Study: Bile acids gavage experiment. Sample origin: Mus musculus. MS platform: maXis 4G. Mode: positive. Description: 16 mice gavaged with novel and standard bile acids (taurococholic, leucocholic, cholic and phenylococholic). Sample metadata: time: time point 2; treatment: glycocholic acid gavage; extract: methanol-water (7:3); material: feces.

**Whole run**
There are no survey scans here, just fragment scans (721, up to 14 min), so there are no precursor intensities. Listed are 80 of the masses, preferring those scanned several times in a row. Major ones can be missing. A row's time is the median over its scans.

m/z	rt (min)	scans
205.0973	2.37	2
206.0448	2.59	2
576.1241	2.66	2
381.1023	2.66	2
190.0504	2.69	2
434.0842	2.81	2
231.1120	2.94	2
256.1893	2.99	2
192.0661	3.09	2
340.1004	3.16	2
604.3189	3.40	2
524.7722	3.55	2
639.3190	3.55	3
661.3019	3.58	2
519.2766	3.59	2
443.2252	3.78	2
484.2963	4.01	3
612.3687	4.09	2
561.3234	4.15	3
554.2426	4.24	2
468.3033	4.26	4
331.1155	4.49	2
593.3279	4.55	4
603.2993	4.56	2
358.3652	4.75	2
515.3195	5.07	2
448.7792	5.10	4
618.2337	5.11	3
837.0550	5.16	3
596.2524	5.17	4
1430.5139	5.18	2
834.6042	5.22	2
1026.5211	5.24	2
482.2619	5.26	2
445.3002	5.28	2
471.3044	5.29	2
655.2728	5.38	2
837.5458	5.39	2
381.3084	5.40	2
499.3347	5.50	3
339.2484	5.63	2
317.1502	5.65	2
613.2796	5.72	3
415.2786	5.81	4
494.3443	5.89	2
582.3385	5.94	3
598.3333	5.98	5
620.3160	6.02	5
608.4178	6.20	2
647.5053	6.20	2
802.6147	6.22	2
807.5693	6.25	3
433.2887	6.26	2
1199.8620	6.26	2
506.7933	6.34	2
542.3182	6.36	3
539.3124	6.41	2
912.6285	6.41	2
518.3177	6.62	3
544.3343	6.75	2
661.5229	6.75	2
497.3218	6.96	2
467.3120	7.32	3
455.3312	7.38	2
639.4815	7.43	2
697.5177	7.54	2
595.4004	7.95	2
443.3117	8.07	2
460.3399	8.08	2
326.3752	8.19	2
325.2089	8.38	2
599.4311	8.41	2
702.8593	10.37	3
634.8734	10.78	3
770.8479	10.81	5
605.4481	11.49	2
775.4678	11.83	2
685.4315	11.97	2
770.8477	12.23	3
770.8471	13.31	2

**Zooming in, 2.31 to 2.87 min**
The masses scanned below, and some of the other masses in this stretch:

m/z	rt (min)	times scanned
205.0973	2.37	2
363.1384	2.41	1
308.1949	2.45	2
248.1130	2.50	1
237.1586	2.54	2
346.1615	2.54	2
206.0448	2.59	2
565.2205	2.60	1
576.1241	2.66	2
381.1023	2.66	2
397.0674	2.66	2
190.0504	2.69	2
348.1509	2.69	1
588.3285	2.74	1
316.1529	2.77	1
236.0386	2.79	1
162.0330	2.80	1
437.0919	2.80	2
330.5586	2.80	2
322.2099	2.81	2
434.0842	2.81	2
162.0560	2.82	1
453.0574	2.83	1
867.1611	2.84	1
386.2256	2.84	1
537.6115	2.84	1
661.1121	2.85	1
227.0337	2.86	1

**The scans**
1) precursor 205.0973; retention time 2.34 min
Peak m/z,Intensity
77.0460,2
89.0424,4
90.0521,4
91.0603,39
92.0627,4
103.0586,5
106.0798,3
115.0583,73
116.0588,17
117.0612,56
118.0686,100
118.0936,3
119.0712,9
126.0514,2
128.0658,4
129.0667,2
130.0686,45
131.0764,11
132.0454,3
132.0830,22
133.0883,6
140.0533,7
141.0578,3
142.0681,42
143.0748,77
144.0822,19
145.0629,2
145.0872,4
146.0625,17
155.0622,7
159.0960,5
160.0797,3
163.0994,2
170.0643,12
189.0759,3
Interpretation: Tentative composition C11H13N2O2+. This scan alone may not settle the call. Some main peaks are unassigned, so the spectrum may be mixed.

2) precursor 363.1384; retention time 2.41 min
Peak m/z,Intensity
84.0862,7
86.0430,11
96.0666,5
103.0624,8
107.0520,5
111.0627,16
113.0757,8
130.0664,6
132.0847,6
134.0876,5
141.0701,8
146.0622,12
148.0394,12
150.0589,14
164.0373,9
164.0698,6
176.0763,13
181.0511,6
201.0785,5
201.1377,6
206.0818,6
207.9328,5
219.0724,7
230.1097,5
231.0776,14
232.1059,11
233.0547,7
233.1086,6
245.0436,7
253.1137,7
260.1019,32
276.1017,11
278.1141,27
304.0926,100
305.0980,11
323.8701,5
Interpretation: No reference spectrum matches. No confident formula. By mass alone: 141.0701 C11H9+, 130.0664 C9H8N+.

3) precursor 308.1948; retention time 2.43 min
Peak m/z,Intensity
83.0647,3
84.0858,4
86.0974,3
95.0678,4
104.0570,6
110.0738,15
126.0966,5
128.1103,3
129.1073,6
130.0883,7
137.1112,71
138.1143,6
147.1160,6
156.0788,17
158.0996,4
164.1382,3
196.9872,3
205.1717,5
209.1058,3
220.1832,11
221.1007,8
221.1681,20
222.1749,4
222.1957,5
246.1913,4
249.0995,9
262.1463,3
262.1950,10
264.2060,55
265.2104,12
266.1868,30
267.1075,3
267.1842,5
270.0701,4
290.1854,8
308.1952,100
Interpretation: C16H26N3O3+; most likely C16H25N3O3 as [M+H]+. No structure assigned. (p = 0.86).
Peak formulas, by exact mass:
  308.1952 precursor
  290.1854 C16H24N3O2+ loss of H2O
  266.1868 C14H24N3O2+ loss of C2H2O
  264.2060 C15H26N3O+ loss of CO2
  222.1957 C13H24N3+ loss of C3H2O3
  220.1832 C15H24O+•
  205.1717 C13H21N2+
  147.1160 C11H15+
  86.0974 C5H12N+

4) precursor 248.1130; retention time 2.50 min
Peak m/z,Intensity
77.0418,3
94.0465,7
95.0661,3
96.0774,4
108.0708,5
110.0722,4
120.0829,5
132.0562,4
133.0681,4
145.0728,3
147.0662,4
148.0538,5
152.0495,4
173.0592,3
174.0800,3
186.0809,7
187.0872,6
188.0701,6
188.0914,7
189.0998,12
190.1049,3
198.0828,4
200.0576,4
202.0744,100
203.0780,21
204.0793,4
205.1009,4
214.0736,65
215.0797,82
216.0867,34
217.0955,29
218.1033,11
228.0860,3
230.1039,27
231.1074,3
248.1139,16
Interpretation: Tentative composition C11H14N5O2+. (p = 0.57).
Chance of each structure for C11H13N5O2 [M+H]+:
  CC(CO)c1cn2c3nc[nH]c3c(=O)n(C)c2n1 (in silico) (0.15)
  not listed (0.85)
Peak formulas, by exact mass:
  248.1139 precursor
  230.1039 C11H12N5O+ loss of H2O
  218.1033 C10H12N5O+ loss of CH2O
  217.0955 C10H11N5O+•
  216.0867 C10H10N5O+ loss of CH4O
  215.0797 C10H9N5O+•
  214.0736 C10H8N5O+
  200.0576 C9H6N5O+
  189.0998 C9H11N5+•
  132.0562 C7H6N3+

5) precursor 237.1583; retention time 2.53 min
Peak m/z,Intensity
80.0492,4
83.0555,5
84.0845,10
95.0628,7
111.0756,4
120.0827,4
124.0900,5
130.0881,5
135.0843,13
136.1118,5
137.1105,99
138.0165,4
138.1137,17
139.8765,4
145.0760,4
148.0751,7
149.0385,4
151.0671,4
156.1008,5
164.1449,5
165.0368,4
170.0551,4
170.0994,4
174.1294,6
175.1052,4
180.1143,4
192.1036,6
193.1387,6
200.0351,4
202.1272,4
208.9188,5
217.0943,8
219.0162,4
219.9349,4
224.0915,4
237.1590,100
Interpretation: Tentative composition C13H21N2O2+. This scan alone may not settle the call.

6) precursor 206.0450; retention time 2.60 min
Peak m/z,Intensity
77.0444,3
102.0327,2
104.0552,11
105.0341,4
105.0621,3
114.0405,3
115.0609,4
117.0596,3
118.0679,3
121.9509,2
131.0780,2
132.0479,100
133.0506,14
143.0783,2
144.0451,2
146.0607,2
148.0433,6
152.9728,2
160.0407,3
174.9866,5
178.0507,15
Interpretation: Composition C10H8NO4+; not identified further. This scan alone may not settle the call. Some main peaks are unassigned, so the spectrum may be mixed.

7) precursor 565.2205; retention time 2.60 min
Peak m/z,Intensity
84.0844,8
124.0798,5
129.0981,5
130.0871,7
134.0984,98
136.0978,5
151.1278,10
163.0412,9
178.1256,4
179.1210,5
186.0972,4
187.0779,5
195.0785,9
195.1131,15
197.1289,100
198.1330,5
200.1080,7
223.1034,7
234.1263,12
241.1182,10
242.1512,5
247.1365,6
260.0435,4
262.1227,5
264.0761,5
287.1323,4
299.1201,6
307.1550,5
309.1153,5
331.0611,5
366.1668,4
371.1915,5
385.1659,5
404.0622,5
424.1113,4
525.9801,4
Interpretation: Tentatively CNC(Cc1ccccc1)C(=O)N1CCCC1C(=O)NC(Cc1c[nH]c2ccccc12)C(=O)C(F)(F)C(F)(F)F or a related isomer (C28H29F5N4O3, [M+H]+). This scan alone may not settle the call. (p = 0.64).
Peak formulas, by exact mass:
  260.0435 C13H5F3N3+
  242.1512 C11H20N3O3+
  223.1034 C12H13F2N2+
  163.0412 C7H4FN4+
  136.0978 C5H14NO3+
  134.0984 C6H13FNO+
  130.0871 C6H12NO2+

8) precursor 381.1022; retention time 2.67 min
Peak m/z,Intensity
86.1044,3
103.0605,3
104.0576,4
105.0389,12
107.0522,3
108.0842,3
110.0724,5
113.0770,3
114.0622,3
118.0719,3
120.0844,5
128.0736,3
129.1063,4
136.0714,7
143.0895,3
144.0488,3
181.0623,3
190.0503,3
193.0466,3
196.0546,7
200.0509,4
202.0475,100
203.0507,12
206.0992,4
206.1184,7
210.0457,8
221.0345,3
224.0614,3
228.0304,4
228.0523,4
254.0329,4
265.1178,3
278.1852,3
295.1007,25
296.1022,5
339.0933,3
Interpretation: Composition C18H18N2NaO6+; not identified further. This scan alone may not settle the call. (p = 0.91).
Peak formulas, by exact mass:
  206.1184 C12H16NO2+
  202.0475 C9H9NNaO3+

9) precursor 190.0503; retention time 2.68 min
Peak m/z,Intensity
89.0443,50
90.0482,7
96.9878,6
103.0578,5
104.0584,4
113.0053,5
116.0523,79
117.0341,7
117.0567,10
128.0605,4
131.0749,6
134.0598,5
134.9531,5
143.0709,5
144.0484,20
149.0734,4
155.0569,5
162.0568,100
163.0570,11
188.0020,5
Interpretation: Reads as metal adduct ion. (p = 0.68)

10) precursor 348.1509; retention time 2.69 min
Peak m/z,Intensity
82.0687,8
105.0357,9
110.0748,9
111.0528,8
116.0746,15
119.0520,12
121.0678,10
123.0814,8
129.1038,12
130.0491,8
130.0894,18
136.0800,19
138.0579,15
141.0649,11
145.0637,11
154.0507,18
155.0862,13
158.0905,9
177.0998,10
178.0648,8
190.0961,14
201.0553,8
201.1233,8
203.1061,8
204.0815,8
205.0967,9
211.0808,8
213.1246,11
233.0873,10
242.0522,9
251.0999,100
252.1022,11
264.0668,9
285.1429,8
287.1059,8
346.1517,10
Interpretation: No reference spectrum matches. No confident formula. By mass alone: 155.0862 C12H11+, 123.0814 C8H11O+.

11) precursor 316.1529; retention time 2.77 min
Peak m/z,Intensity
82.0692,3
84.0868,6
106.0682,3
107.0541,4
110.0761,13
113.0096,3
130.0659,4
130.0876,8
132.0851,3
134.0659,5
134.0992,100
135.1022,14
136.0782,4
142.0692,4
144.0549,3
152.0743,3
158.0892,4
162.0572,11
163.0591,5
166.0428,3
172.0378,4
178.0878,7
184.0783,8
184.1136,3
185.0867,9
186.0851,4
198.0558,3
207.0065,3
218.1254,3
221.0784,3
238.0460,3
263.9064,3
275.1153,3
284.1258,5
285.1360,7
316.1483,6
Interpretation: Tentative composition C18H22NO4+. Some main peaks are unassigned, so the spectrum may be mixed.

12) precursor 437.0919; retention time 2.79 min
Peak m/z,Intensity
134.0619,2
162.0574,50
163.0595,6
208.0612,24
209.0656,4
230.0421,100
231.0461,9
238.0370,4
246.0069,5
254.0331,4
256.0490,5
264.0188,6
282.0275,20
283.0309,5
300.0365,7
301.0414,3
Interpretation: Tentative composition C20H18N2NaO8+. (p = 0.87).
Peak formulas, by exact mass:
  230.0421 C10H9NNaO4+
  208.0612 C10H10NO4+

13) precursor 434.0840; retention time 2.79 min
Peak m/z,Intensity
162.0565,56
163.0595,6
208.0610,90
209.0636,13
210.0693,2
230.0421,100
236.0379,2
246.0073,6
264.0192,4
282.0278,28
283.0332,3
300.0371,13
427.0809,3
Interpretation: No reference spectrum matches. Ranked ion formulas (unconfirmed): C15H20N3O10S+, score 0.39.

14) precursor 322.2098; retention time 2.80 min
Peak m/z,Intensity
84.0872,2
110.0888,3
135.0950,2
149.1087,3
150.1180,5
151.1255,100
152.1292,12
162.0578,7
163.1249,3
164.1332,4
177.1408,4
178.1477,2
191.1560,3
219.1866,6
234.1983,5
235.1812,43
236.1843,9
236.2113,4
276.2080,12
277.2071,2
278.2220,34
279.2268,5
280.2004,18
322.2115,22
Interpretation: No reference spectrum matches. No confident formula. Precursor loses C2H2O to 280.2004, CO2 to 278.2220, CH2O2 to 276.2080.

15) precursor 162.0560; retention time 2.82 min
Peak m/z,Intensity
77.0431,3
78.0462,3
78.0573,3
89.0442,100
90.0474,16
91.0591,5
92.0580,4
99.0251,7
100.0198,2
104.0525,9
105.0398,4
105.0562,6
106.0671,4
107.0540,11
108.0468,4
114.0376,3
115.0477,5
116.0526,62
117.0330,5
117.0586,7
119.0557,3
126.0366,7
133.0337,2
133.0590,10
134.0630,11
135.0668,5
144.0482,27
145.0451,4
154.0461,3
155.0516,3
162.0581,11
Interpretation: Tentative composition C6H12NO2S+. Possibly formed in the source.

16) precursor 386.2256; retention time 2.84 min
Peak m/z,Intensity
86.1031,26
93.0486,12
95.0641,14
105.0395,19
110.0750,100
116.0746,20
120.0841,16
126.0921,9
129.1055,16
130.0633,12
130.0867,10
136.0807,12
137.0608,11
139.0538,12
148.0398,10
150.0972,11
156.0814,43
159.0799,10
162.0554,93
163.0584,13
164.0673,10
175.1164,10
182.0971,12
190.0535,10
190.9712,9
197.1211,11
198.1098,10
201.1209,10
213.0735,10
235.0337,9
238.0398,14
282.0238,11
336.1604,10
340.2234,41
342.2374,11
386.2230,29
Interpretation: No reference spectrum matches. No confident formula. Precursor loses CO2 to 342.2374, CH2O2 to 340.2234. By mass alone: 156.0814 C11H10N+, 126.0921 C7H12NO+.

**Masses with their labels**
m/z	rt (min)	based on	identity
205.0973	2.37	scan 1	tentatively C11H13N2O2+ (the spectrum may be mixed)
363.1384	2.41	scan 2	not assigned
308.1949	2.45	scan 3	probably C16H25N3O3 [M+H]+
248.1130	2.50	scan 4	tentatively C11H14N5O2+
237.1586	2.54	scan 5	tentatively C13H21N2O2+
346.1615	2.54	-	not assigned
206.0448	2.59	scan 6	probably C10H8NO4+ (the spectrum may be mixed)
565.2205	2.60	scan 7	tentatively CNC(Cc1ccccc1)C(=O)N1CCCC1C(=O)NC(Cc1c[nH]c2ccccc12)C(=O)C(F)(F)C(F)(F)F or an isomer, C28H29F5N4O3 [M+H]+
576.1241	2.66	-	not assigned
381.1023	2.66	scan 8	probably C18H18N2NaO6+
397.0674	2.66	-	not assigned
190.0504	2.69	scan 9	probably a metal adduct ion
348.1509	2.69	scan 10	not assigned
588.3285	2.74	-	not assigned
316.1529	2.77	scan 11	tentatively C18H22NO4+ (the spectrum may be mixed)
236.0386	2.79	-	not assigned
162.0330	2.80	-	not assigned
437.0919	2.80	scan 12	tentatively C20H18N2NaO8+
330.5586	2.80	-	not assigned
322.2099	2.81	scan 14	not assigned
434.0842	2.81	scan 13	not assigned
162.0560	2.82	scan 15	tentatively C6H12NO2S+
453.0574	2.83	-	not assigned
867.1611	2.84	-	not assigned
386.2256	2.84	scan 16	not assigned
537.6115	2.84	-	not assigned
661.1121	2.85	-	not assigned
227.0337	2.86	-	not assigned